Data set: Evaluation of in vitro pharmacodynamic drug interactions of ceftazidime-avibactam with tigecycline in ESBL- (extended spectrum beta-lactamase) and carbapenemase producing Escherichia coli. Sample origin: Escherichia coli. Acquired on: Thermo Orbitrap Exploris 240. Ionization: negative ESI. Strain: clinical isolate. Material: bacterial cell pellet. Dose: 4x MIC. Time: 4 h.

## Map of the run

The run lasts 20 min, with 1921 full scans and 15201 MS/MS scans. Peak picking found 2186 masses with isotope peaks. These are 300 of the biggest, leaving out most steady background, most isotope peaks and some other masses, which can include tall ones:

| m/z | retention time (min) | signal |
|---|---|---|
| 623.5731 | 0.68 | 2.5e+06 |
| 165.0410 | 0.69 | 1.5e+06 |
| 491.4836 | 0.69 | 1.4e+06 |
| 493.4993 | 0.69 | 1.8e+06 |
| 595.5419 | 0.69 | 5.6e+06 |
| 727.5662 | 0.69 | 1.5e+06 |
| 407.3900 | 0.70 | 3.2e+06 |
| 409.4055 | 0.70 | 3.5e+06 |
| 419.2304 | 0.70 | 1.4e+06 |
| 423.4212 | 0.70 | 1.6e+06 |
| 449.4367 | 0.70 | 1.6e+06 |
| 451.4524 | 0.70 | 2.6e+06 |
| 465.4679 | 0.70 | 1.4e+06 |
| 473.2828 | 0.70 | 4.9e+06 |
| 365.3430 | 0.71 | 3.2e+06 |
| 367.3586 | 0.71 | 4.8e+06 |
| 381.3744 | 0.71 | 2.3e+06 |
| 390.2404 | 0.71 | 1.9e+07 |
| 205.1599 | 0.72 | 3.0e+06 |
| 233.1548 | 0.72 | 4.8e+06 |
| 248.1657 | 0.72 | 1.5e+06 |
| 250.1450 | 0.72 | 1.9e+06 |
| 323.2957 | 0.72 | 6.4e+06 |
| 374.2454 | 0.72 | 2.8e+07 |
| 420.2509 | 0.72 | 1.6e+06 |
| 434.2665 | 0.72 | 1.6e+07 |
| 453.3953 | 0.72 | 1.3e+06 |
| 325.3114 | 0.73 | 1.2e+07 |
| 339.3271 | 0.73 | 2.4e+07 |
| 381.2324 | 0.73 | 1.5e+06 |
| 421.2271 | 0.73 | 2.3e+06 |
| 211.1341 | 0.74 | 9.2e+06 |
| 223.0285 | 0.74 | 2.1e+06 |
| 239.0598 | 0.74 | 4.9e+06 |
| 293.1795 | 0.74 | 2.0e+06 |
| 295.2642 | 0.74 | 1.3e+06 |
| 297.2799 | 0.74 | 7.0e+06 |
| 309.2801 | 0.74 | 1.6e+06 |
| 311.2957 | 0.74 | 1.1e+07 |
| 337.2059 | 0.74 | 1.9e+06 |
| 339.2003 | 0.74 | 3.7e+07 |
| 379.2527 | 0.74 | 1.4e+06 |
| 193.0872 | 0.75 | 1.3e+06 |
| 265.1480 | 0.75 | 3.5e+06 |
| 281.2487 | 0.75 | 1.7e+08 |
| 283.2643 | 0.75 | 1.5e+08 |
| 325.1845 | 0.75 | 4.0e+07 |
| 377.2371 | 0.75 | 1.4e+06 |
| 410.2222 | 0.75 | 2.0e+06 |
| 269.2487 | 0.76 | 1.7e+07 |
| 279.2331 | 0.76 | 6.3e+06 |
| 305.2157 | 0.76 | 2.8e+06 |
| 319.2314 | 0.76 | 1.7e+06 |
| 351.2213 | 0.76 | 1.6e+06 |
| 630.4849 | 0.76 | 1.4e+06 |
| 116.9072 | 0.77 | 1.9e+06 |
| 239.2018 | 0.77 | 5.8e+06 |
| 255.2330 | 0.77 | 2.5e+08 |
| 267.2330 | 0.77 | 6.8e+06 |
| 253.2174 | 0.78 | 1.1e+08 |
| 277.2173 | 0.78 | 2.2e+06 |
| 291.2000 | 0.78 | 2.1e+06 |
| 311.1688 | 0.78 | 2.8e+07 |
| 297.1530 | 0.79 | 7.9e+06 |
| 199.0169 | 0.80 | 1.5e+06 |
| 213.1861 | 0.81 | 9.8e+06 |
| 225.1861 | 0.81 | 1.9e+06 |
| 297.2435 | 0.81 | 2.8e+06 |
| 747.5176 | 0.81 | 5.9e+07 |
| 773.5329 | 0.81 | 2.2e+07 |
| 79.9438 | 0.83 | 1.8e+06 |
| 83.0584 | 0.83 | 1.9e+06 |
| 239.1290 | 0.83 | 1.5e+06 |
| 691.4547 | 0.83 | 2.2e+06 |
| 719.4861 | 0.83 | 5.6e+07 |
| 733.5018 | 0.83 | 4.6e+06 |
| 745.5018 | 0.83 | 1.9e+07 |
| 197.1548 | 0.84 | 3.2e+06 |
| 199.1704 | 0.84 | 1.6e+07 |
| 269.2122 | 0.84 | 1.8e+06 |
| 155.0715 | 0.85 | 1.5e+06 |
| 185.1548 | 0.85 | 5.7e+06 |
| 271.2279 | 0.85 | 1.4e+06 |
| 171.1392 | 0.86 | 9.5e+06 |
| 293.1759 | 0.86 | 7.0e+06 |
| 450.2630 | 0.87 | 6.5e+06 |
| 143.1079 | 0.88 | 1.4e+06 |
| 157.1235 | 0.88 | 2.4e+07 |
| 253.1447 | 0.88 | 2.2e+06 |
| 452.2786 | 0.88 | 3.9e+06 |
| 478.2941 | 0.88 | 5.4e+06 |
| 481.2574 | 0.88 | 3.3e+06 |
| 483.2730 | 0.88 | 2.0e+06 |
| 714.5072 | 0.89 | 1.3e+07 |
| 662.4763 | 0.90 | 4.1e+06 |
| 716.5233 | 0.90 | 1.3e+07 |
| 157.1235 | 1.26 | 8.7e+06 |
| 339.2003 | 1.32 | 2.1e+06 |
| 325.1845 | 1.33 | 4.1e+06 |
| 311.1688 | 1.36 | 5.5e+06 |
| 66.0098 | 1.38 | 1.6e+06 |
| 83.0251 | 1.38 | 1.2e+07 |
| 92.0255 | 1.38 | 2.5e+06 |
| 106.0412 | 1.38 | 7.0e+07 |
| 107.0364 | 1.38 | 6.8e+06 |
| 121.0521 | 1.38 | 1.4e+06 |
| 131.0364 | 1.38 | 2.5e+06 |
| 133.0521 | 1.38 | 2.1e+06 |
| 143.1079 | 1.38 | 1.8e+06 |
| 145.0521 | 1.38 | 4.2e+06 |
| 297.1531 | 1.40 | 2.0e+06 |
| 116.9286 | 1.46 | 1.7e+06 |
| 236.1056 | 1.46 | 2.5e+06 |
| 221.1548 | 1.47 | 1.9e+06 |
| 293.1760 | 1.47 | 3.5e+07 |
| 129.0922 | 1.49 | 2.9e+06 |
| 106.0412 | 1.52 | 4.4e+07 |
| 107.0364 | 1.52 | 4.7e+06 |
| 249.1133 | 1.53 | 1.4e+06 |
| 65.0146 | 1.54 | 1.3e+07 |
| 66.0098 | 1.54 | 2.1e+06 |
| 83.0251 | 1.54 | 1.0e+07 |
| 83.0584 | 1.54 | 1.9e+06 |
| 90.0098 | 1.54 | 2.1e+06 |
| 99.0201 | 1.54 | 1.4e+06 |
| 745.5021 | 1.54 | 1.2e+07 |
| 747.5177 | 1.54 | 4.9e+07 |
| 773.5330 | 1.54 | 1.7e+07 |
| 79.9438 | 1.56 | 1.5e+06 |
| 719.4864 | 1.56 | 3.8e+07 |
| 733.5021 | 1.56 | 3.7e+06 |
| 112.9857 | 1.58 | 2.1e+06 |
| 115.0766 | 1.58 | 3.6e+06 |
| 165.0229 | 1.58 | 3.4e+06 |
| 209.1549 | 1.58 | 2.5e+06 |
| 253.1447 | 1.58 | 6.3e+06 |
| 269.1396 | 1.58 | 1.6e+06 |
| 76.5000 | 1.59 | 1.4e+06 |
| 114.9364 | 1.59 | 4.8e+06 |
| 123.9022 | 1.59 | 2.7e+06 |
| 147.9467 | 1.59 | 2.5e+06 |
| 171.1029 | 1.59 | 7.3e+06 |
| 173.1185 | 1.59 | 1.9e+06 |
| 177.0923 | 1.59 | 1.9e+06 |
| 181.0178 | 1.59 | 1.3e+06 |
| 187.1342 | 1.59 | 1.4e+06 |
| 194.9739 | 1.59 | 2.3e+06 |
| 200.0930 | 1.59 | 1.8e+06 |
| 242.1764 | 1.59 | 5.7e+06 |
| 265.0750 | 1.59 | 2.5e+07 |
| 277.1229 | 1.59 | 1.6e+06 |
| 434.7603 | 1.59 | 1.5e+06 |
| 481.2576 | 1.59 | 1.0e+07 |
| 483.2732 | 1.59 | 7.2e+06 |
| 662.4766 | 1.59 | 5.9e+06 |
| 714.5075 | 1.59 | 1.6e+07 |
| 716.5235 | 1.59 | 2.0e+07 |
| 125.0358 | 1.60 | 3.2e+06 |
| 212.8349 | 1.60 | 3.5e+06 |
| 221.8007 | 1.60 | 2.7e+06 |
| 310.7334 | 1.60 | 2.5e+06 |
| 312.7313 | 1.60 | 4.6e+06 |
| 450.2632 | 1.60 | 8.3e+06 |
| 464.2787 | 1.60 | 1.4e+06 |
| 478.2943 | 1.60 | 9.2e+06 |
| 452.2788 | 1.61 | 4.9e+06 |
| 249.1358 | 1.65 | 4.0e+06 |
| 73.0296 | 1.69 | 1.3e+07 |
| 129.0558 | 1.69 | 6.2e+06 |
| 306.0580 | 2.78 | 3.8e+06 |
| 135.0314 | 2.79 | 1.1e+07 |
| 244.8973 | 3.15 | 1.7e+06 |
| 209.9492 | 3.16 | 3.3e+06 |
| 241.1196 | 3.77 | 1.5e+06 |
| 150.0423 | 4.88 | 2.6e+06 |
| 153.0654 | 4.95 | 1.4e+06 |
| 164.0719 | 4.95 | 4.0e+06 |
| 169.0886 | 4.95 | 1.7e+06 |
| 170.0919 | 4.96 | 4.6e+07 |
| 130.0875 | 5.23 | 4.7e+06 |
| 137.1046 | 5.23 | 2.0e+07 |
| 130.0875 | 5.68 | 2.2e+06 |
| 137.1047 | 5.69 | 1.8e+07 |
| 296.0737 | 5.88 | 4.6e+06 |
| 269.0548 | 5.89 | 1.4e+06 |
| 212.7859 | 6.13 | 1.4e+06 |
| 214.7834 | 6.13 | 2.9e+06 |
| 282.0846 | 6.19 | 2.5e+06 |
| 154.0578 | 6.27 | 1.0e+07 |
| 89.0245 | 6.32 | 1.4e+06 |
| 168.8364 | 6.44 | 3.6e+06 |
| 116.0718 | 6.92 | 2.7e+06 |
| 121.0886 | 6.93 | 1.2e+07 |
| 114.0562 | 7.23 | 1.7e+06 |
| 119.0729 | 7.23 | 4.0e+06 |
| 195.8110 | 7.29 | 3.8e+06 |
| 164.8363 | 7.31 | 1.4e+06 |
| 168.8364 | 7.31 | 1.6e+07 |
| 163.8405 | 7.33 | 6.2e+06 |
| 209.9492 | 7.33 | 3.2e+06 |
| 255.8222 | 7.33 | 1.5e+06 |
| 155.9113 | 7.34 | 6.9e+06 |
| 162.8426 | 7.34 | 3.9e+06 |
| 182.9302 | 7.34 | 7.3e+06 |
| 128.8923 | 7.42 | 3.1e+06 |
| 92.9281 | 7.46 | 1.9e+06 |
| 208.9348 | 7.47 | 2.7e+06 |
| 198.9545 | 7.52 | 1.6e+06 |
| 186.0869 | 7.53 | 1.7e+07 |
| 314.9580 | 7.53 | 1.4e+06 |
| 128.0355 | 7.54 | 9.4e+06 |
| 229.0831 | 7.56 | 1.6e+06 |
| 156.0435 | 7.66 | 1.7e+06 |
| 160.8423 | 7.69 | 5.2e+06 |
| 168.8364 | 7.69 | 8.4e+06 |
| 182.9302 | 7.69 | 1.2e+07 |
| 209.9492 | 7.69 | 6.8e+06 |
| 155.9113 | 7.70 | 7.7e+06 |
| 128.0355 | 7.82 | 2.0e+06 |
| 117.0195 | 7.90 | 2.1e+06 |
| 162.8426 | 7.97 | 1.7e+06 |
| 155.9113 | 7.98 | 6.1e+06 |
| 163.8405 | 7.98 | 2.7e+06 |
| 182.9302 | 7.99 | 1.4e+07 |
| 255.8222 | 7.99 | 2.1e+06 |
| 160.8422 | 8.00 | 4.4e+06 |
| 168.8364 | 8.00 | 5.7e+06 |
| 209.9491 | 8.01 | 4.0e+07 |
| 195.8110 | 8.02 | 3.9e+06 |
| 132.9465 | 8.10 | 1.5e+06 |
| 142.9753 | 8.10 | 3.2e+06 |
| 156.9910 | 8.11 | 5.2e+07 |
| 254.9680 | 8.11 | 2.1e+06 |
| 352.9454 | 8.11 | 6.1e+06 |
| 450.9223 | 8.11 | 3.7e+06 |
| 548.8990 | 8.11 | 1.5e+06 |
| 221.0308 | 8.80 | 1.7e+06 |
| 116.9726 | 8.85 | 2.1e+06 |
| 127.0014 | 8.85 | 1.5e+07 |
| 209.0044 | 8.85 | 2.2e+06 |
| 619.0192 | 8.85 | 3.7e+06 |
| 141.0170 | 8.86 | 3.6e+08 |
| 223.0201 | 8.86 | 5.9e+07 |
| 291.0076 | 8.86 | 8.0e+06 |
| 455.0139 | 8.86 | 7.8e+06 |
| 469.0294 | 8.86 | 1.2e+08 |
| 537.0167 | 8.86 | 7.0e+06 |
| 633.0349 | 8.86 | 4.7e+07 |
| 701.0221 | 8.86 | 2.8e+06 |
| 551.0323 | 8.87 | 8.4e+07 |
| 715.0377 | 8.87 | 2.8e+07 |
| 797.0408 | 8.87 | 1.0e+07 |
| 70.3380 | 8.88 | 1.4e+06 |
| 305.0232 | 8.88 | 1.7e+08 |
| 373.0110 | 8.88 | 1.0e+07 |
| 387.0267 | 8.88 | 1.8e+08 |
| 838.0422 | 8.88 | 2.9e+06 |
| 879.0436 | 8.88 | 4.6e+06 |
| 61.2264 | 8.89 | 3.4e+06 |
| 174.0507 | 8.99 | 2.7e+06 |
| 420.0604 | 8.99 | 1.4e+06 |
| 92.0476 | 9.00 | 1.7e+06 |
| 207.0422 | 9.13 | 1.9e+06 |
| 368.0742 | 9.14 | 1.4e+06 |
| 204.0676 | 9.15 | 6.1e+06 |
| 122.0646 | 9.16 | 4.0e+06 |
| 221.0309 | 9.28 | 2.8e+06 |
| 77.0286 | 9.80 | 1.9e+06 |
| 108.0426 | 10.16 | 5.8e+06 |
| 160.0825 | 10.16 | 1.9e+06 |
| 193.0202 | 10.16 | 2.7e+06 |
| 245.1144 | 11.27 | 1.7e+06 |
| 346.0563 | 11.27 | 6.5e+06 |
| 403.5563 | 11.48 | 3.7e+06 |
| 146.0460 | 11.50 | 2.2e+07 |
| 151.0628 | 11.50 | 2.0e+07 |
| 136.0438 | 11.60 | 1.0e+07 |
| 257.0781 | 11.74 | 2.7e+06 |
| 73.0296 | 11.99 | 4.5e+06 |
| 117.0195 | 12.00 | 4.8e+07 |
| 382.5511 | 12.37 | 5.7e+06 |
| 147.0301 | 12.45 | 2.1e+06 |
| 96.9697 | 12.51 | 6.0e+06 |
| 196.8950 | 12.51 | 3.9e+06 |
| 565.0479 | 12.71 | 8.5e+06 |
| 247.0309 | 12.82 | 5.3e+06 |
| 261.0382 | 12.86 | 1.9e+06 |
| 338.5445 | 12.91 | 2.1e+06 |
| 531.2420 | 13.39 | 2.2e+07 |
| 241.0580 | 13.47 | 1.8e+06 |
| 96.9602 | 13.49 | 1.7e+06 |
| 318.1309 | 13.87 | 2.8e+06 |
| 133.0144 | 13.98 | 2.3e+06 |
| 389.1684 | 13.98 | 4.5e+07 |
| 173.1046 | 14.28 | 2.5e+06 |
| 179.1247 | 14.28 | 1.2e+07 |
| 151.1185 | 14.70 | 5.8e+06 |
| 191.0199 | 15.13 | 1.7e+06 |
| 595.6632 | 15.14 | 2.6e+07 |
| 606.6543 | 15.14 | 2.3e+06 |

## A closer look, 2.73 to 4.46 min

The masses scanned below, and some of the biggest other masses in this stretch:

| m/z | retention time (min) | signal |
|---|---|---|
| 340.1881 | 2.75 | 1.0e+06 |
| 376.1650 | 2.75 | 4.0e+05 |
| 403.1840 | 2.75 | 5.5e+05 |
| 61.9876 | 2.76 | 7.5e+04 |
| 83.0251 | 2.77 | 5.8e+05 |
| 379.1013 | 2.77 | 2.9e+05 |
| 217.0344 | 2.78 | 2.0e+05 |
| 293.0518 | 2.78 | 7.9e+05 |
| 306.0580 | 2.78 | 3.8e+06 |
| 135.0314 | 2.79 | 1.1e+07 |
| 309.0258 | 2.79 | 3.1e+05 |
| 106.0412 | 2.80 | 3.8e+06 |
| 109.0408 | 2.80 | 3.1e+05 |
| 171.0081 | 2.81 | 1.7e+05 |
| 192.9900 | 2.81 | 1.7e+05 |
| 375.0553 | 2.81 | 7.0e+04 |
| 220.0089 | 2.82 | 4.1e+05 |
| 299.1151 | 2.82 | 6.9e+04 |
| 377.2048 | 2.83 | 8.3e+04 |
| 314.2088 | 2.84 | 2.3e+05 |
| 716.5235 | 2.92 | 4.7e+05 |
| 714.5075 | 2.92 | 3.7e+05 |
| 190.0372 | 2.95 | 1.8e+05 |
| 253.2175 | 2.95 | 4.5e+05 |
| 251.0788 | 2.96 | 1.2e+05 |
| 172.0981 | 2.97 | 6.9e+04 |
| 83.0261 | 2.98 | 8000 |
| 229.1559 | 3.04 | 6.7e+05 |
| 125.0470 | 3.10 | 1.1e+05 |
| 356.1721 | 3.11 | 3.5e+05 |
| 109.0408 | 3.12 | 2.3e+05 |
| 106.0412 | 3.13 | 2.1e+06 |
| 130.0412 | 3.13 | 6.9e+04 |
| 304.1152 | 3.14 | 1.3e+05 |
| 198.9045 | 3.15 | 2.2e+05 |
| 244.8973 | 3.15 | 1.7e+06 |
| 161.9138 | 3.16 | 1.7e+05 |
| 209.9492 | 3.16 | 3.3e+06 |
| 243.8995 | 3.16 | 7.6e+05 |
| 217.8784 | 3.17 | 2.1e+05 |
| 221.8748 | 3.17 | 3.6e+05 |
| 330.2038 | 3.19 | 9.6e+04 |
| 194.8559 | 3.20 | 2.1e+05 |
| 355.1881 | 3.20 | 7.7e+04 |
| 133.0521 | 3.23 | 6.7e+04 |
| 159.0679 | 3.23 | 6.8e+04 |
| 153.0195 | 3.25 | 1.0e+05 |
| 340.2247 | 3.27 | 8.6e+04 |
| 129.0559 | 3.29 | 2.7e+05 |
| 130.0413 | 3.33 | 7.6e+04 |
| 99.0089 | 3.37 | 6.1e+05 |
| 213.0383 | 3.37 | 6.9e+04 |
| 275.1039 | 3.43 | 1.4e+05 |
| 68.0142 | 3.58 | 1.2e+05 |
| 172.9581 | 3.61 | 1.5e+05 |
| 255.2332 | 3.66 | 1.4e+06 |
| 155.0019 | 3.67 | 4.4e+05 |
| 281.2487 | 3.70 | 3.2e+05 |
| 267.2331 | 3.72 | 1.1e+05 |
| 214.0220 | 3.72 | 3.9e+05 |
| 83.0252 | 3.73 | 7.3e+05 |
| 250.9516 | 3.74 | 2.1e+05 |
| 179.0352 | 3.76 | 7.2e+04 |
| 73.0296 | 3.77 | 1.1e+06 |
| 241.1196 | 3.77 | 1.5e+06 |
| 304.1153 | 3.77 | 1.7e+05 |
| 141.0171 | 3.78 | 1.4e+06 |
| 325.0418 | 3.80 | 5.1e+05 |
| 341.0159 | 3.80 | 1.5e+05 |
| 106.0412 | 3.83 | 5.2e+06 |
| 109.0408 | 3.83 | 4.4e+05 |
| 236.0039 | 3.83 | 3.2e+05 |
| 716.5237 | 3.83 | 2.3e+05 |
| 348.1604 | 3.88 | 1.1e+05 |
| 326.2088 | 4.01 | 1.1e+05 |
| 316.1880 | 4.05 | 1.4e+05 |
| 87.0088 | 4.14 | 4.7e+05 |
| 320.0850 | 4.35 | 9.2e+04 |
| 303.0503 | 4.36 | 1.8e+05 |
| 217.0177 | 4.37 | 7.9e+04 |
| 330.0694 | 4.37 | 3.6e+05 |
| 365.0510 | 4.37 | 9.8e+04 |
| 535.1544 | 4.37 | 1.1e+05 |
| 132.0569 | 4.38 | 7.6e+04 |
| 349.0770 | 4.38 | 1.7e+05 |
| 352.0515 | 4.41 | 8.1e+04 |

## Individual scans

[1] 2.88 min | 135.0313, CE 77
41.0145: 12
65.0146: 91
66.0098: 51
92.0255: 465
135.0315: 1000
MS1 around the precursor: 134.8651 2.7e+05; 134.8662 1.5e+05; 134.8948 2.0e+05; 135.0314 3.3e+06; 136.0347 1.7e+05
The ion is C5H3N4O-. Confidence 1.00. Class: Imidazopyrimidines.
Peaks: 65.0146 C3HN2- | 92.0255 C4H2N3- | 135.0315 C5H3N4O- (precursor)

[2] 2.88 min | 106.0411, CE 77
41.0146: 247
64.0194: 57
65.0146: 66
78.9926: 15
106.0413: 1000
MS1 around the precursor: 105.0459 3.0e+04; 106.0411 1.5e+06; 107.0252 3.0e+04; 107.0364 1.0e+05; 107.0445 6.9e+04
The ion is C5H4N3-. Confidence 1.00.
Peaks: 64.0194 C4H2N- | 65.0146 C3HN2- | 106.0413 C5H4N3- (precursor)

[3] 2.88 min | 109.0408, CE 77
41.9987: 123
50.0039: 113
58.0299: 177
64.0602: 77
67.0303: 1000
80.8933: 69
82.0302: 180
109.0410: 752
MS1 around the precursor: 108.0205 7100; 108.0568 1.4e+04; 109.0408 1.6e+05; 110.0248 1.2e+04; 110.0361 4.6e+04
C5H5N2O-; most likely C5H6N2O as [M-H]-. No structure assigned. Confidence 0.98.
Candidates for C5H6N2O [M-H]-, with the chance of each: 0.36 N-[(Z)-2-cyanoethenyl]acetamide, CC(=O)NC=CC#N | 0.12 N-(1-cyanoethenyl)acetamide, C=C(C#N)NC(C)=O | 0.04 1-Acetylimidazole, CC(=O)n1ccnc1 | 0.48 not listed
Peaks: 41.9987 CNO- | 50.0039 C3N- | 67.0303 C3H3N2- | 82.0302 C4H4NO- | 109.0410 C5H5N2O- (precursor)

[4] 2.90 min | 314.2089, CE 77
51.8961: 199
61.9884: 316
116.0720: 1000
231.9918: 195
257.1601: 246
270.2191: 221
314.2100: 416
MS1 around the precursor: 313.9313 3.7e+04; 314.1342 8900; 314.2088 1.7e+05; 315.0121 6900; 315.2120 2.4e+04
The ion is C15H28N3O4-. Confidence 0.99.
Peaks: 116.0720 C5H10NO2- | 270.2191 C14H28N3O2- | 314.2100 C15H28N3O4- (precursor)

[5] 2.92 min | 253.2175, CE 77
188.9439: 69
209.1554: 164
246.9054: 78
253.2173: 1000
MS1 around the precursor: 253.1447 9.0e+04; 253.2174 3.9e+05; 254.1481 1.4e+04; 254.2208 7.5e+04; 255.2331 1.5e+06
The ion is C16H29O2-. May be an in-source fragment. Confidence 1.00.
Peaks: 209.1554 C13H21O2- | 253.2173 C16H29O2- (precursor)

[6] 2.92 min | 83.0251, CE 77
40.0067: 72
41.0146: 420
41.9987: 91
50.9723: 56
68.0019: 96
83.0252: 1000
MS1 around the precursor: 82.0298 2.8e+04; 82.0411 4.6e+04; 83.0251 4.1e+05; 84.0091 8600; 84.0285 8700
C3H3N2O-; most likely C3H4N2O as [M-H]-. No structure assigned. Confidence 0.97.
Candidates for C3H4N2O [M-H]-, with the chance of each: 0.43 N-cyanoacetamide, CC(=O)NC#N | 0.57 not listed
Peaks: 41.9987 CNO- | 68.0019 C2N2O-• | 83.0252 C3H3N2O- (precursor)

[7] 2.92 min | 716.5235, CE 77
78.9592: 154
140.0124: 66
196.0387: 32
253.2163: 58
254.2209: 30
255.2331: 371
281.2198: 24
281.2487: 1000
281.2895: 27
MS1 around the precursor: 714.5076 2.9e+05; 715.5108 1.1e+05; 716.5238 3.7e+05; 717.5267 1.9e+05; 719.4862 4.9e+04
PE 16:0_18:1, C39H76NO8P, [M-H]-; phosphatidylethanolamine by its class-specific fragments.
Peaks: 78.9592 O3P- | 140.0124 C2H7NO4P- | 255.2331 C16H31O2- | 281.2487 C18H33O2-

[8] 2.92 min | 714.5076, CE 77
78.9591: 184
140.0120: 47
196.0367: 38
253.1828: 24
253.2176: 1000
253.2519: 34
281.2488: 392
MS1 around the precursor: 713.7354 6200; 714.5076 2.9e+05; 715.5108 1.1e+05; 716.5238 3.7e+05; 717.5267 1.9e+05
Lipid: PE 16:1_18:1 (C39H74NO8P, [M-H]-).
Peaks: 78.9591 O3P- | 140.0120 C2H7NO4P- | 253.2176 C16H29O2- | 281.2488 C18H33O2-

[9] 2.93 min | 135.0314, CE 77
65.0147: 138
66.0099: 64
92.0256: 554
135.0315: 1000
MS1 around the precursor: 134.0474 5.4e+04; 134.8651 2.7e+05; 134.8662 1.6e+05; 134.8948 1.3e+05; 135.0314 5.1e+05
The ion is C5H3N4O-. Confidence 1.00. Class: Imidazopyrimidines.
Peaks: 65.0147 C3HN2- | 92.0256 C4H2N3- | 135.0315 C5H3N4O- (precursor)

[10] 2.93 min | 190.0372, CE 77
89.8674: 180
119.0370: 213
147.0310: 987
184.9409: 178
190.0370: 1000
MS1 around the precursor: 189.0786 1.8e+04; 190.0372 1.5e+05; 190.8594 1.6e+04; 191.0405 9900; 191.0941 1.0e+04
C7H4N5O2-; most likely C7H5N5O2 as [M-H]-. No structure assigned. Confidence 0.90.
Candidates for C7H5N5O2 [M-H]-, with the chance of each: 0.48 2-amino-4-oxo-1H-pteridine-6-carbaldehyde, Nc1nc(=O)c2nc(C=O)cnc2[nH]1 | 0.09 3,4-dihydro-1H-imidazo[1,2-a]purine-2,9-dione, O=c1[nH]c2[nH]c3nccn3c(=O)c2[nH]1 | 0.43 not listed
Peaks: 119.0370 C5H3N4- | 190.0370 C7H4N5O2- (precursor)

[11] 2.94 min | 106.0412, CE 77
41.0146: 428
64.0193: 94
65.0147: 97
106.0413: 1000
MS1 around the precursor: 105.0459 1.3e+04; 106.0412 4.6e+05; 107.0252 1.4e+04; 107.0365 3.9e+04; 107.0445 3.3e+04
The ion is C5H4N3-. Confidence 1.00.
Peaks: 64.0193 C4H2N- | 65.0147 C3HN2- | 106.0413 C5H4N3- (precursor)

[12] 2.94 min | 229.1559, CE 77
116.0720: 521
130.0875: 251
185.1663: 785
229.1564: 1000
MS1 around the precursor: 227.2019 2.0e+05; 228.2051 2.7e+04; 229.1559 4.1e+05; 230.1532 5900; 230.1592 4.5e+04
C11H21N2O3-; most likely C11H22N2O3 as [M-H]-. No structure assigned. Confidence 1.00. Class: Carboxylic acids and derivatives.
Candidates for C11H22N2O3 [M-H]-, with the chance of each: 0.24 Valylleucine, CC(C)CC(NC(=O)C(N)C(C)C)C(=O)O | 0.15 ValylIsoleucine, CCC(C)C(NC(=O)C(N)C(C)C)C(=O)O | 0.03 Leucylvaline, CC(C)CC(N)C(=O)NC(C(=O)O)C(C)C | 0.58 not listed
Peaks: 116.0720 C5H10NO2- | 130.0875 C6H12NO2- | 185.1663 C10H21N2O- | 229.1564 C11H21N2O3- (precursor)

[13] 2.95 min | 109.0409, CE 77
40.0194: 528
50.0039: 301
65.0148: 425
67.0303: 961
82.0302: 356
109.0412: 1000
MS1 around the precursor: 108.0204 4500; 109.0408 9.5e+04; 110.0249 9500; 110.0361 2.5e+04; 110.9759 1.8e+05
C5H5N2O-; most likely C5H6N2O as [M-H]-. No structure assigned. Confidence 0.93.
Candidates for C5H6N2O [M-H]-, with the chance of each: 0.34 N-[(Z)-2-cyanoethenyl]acetamide, CC(=O)NC=CC#N | 0.12 N-(1-cyanoethenyl)acetamide, C=C(C#N)NC(C)=O | 0.04 1-Acetylimidazole, CC(=O)n1ccnc1 | 0.50 not listed
Peaks: 40.0194 C2H2N- | 50.0039 C3N- | 65.0148 C3HN2- | 67.0303 C3H3N2- | 82.0302 C4H4NO- | 109.0412 C5H5N2O- (precursor)

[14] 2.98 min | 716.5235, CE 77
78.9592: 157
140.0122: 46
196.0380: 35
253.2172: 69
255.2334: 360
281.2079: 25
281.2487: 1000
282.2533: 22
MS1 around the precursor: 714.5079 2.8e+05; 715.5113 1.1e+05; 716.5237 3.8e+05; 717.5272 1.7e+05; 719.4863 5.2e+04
phosphatidylethanolamine; PE 16:0_18:1; C39H76NO8P; [M-H]-.
Peaks: 78.9592 O3P- | 140.0122 C2H7NO4P- | 253.2172 C16H29O2- | 255.2334 C16H31O2- | 281.2487 C18H33O2-

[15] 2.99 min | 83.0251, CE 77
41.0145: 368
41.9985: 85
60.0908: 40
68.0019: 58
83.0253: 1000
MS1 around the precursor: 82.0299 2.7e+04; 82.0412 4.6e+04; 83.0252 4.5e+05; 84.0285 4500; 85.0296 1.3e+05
C3H3N2O-; most likely C3H4N2O as [M-H]-. No structure assigned. Confidence 0.99.
Candidates for C3H4N2O [M-H]-, with the chance of each: 0.30 N-cyanoacetamide, CC(=O)NC#N | 0.70 not listed
Peaks: 41.9985 CNO- | 68.0019 C2N2O-• | 83.0253 C3H3N2O- (precursor)

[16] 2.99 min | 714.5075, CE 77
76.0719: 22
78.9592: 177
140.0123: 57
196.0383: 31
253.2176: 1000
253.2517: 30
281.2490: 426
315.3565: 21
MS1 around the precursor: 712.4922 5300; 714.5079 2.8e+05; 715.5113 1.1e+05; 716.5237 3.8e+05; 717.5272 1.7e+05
PE 16:1_18:1, C39H74NO8P, [M-H]-; phosphatidylethanolamine by its class-specific fragments.
Peaks: 78.9592 O3P- | 140.0123 C2H7NO4P- | 253.2176 C16H29O2- | 281.2490 C18H33O2-

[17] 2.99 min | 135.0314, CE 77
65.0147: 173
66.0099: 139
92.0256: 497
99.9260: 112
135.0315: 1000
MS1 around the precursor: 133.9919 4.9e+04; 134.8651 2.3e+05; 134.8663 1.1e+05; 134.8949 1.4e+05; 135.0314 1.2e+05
The ion is C5H3N4O-. Confidence 1.00. Class: Imidazopyrimidines.
Peaks: 65.0147 C3HN2- | 92.0256 C4H2N3- | 135.0315 C5H3N4O- (precursor)

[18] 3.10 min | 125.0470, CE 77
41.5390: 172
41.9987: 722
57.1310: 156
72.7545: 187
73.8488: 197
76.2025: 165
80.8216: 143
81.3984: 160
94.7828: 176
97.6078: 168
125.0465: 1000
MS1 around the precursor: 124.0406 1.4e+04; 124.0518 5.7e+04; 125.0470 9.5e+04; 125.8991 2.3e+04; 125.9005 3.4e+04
The ion is C4H5N4O-. This scan alone may not settle the call.

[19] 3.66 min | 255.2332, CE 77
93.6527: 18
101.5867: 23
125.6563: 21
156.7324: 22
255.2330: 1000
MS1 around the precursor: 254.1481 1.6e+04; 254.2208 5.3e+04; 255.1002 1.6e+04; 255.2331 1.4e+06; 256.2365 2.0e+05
The ion is C16H31O2-. This scan alone may not settle the call.

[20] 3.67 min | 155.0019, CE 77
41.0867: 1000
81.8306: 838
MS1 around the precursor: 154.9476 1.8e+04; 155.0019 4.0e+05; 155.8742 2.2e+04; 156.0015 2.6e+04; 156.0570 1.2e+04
Ion formula probably C3H7O5S-. This scan alone may not settle the call. Much of the strong signal is not assigned to this ion.

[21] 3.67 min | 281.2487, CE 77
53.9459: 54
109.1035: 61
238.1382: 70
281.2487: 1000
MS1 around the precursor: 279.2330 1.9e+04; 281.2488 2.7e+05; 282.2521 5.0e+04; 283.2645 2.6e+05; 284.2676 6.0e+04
The ion is C18H33O2-. May be an in-source fragment.

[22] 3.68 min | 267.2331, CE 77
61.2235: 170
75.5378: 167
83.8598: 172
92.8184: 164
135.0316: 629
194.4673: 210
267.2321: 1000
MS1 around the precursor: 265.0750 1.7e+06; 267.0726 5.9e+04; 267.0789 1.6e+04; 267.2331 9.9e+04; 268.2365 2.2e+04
The ion is C17H31O2-. This scan alone may not settle the call. Much of the strong signal is not assigned to this ion. The spectrum may be mixed.

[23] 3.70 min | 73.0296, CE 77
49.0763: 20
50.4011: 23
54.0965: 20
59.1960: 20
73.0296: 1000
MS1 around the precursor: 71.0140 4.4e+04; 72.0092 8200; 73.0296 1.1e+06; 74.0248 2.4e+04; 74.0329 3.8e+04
Ion formula probably C3H5O2-. This scan alone may not settle the call.

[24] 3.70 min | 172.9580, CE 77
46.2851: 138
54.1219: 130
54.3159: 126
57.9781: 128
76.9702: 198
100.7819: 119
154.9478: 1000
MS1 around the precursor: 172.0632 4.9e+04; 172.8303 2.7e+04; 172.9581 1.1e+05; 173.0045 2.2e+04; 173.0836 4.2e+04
The ion is C2H5O5S2-. This scan alone may not settle the call. Confidence 0.91. The spectrum may be mixed.
Peaks: 76.9702 CHO2S- | 154.9478 C2H3O4S2-

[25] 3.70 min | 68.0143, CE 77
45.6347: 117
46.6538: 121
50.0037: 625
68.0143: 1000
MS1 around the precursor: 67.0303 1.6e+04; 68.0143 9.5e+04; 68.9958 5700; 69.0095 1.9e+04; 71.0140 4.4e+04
C3H2NO-; most likely C3H3NO as [M-H]-. No structure assigned. This scan alone may not settle the call. Confidence 0.86.
Peaks: 50.0037 C3N- | 68.0143 C3H2NO- (precursor)

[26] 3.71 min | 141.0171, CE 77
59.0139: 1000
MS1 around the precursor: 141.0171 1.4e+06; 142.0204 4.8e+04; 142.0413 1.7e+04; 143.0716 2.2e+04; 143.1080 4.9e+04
Probably not a sample metabolite as such: salt cluster ion, C4H6O4Na-. This scan alone may not settle the call. Confidence 0.95.

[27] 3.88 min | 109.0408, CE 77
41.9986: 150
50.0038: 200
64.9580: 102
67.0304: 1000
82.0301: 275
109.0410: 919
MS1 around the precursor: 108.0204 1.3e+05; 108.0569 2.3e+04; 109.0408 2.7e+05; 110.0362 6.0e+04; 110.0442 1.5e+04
C5H5N2O-; most likely C5H6N2O as [M-H]-. No structure assigned. Confidence 0.97.
Candidates for C5H6N2O [M-H]-, with the chance of each: 0.36 N-[(Z)-2-cyanoethenyl]acetamide, CC(=O)NC=CC#N | 0.12 N-(1-cyanoethenyl)acetamide, C=C(C#N)NC(C)=O | 0.04 1-Acetylimidazole, CC(=O)n1ccnc1 | 0.48 not listed
Peaks: 41.9986 CNO- | 50.0038 C3N- | 67.0304 C3H3N2- | 82.0301 C4H4NO- | 109.0410 C5H5N2O- (precursor)

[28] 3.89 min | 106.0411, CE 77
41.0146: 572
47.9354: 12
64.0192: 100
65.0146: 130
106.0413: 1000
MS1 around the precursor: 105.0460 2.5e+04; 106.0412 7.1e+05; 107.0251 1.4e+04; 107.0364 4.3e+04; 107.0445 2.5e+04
C5H4N3-; most likely C5H5N3 as [M-H]-. No structure assigned. Confidence 0.90.
Candidates for C5H5N3 [M-H]-, with the chance of each: 0.11 5-ethynyl-1H-imidazol-2-amine, C#Cc1cnc(N)[nH]1 | 0.04 CC(CC#N)=NC#N (in silico) | 0.85 not listed
Peaks: 64.0192 C4H2N- | 65.0146 C3HN2- | 106.0413 C5H4N3- (precursor)

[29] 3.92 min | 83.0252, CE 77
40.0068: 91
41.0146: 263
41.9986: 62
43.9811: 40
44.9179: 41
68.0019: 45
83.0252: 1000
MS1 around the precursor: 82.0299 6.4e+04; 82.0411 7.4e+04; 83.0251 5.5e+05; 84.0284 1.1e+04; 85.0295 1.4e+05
C3H3N2O-; most likely C3H4N2O as [M-H]-. No structure assigned. Confidence 0.96.
Candidates for C3H4N2O [M-H]-, with the chance of each: 0.43 N-cyanoacetamide, CC(=O)NC#N | 0.57 not listed
Peaks: 41.9986 CNO- | 68.0019 C2N2O-• | 83.0252 C3H3N2O- (precursor)

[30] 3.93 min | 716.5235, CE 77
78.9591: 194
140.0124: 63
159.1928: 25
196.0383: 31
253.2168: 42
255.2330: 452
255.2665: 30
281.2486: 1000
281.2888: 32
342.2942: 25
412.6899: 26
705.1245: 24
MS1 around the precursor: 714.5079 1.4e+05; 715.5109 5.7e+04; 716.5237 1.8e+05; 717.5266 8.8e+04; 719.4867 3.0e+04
The fragments point to phosphatidylethanolamine: PE 16:0_18:1, C39H76NO8P, [M-H]-. Double-bond positions are not determined.
Peaks: 78.9591 O3P- | 140.0124 C2H7NO4P- | 253.2168 C16H29O2- | 255.2330 C16H31O2- | 281.2486 C18H33O2-

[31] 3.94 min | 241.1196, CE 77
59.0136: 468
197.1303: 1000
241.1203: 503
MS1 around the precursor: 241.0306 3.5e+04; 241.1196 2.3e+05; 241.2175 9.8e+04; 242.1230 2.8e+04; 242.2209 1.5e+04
C11H17N2O4-; most likely C11H18N2O4 as [M-H]-. No structure assigned. Confidence 0.92.
Peaks: 59.0136 C2H3O2- | 197.1303 C10H17N2O2- | 241.1203 C11H17N2O4- (precursor)

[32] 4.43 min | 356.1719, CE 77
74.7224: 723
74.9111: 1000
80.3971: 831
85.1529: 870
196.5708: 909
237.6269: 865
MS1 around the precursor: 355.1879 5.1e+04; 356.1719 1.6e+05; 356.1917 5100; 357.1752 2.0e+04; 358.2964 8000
Ion formula probably C17H26NO7-. This scan alone may not settle the call. Much of the strong signal is not assigned to this ion.

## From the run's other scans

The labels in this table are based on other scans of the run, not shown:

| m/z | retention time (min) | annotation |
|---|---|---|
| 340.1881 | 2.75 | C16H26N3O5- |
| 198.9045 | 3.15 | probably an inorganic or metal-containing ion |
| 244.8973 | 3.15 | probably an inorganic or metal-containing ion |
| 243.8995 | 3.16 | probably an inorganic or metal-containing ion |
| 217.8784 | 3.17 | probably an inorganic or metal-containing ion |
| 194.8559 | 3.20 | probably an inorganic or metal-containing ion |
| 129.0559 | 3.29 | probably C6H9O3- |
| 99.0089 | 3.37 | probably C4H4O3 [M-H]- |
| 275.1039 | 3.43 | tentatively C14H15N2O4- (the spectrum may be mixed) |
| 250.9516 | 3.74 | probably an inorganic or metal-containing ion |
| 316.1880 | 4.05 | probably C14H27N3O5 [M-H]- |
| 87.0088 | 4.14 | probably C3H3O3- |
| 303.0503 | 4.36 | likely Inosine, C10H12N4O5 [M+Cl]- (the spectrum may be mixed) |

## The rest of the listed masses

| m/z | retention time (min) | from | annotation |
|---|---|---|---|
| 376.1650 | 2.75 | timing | probably [M+Cl]- of the molecule that gives 340.1881 (C16H27N3O5) |
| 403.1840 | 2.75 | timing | probably [M+NO3]- of the molecule that gives 340.1881 (C16H27N3O5) |
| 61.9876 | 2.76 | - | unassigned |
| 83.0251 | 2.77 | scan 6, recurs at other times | probably C3H4N2O [M-H]- (perhaps background, or a peak's tail) |
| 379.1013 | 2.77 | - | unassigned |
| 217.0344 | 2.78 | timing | probably [M-H+CH3COONa]- of the molecule that gives 135.0314 (C5H4N4O) |
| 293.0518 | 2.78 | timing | probably [2M+Na-2H]- of the molecule that gives 135.0314 (C5H4N4O) |
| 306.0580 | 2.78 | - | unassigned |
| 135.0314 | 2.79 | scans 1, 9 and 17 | C5H3N4O-, which with 171.0081, 217.0344 and 293.0518 fits [M-H]- of C5H4N4O |
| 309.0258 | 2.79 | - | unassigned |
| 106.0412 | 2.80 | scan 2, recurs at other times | C5H4N3- (perhaps background, or a peak's tail) |
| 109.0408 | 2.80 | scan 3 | probably C5H6N2O [M-H]- |
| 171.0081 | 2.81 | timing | probably [M+Cl]- of the molecule that gives 135.0314 (C5H4N4O) |
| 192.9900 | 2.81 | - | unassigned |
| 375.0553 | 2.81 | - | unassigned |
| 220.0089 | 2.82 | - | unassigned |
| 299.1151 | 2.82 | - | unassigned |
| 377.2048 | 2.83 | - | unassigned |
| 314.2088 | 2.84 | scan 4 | C15H28N3O4- |
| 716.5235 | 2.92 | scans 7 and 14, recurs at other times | PE 16:0_18:1, C39H76NO8P [M-H]- (perhaps background, or a peak's tail) |
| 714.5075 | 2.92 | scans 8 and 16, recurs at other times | PE 16:1_18:1, C39H74NO8P [M-H]- (perhaps background, or a peak's tail) |
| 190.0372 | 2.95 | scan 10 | probably C7H5N5O2 [M-H]- |
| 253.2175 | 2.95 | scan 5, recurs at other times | C16H29O2- (perhaps background, or a peak's tail) |
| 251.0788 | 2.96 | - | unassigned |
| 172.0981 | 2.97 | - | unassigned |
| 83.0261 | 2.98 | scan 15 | probably C3H4N2O [M-H]- |
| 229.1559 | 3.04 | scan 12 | probably C11H22N2O3 [M-H]- |
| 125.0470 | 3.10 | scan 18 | probably C4H5N4O- |
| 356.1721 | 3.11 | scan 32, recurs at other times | tentatively C17H26NO7- (the spectrum may be mixed) (perhaps background, or a peak's tail) |
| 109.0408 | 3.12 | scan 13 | probably C5H6N2O [M-H]- |
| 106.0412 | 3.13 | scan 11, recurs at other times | C5H4N3- (perhaps background, or a peak's tail) |
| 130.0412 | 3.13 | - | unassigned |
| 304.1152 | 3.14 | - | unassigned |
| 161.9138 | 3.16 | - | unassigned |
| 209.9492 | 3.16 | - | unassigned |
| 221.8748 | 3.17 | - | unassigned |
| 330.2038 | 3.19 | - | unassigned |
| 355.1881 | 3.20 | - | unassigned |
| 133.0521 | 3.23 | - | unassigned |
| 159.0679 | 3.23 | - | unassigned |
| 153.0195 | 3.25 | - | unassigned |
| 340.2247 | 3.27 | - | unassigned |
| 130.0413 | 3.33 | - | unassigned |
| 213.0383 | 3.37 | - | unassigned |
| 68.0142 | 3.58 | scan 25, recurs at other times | probably C3H3NO [M-H]- (perhaps background, or a peak's tail) |
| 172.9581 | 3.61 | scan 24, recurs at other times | probably C2H5O5S2- (the spectrum may be mixed) (perhaps background, or a peak's tail) |
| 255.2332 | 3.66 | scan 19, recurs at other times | probably C16H31O2- (perhaps background, or a peak's tail) |
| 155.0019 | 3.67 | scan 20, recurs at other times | tentatively C3H7O5S- (the spectrum may be mixed) (perhaps background, or a peak's tail) |
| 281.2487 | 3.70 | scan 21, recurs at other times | probably C18H33O2- (perhaps background, or a peak's tail) |
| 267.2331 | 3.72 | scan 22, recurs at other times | probably C17H31O2- (the spectrum may be mixed) (perhaps background, or a peak's tail) |
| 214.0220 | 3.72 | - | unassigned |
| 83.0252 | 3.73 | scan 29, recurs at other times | probably C3H4N2O [M-H]- (perhaps background, or a peak's tail) |
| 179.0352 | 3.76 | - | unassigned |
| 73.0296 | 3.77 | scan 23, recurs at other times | tentatively C3H5O2- (perhaps background, or a peak's tail) |
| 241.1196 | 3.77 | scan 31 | probably C11H18N2O4 [M-H]- |
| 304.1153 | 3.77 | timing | probably [M+NO3]- of the molecule that gives 241.1196 (C11H18N2O4) |
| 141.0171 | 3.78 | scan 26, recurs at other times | probably a salt cluster ion (perhaps background, or a peak's tail) |
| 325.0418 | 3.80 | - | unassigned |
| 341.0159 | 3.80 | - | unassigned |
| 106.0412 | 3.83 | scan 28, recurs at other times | probably C5H5N3 [M-H]- (perhaps background, or a peak's tail) |
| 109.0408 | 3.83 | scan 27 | probably C5H6N2O [M-H]- |
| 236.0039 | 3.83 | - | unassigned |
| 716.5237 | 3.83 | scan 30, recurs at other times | PE 16:0_18:1, C39H76NO8P [M-H]- (perhaps background, or a peak's tail) |
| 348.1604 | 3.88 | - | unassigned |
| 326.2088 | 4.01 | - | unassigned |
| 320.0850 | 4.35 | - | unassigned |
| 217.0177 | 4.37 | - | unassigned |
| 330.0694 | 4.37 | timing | probably [M+NO3]- of the molecule that gives 303.0503 (likely Inosine) |
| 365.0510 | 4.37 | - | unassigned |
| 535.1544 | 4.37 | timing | probably [2M-H]- of the molecule that gives 303.0503 (likely Inosine) |
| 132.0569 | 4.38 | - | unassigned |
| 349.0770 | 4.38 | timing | probably [M-H+CH3COONa]- of the molecule that gives 303.0503 (likely Inosine) |
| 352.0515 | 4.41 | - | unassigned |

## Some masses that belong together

- At 2.75 min, 3 masses probably come from one molecule, C16H27N3O5: 340.1881 [M-H]-, 376.1650 [M+Cl]- and 403.1840 [M+NO3]-.
- At 2.79 min, 4 masses probably come from one molecule, C5H4N4O: 135.0314 [M-H]-, 171.0081 [M+Cl]-, 217.0344 [M-H+CH3COONa]- and 293.0518 [2M+Na-2H]-.
- At 3.77 min, 2 masses probably come from one molecule, C11H18N2O4: 241.1196 [M-H]- and 304.1153 [M+NO3]-.
- At 4.36 min, 4 masses probably come from one molecule, likely Inosine (C10H12N4O5): 303.0503 [M+Cl]-, 330.0694 [M+NO3]-, 349.0770 [M-H+CH3COONa]- and 535.1544 [2M-H]-.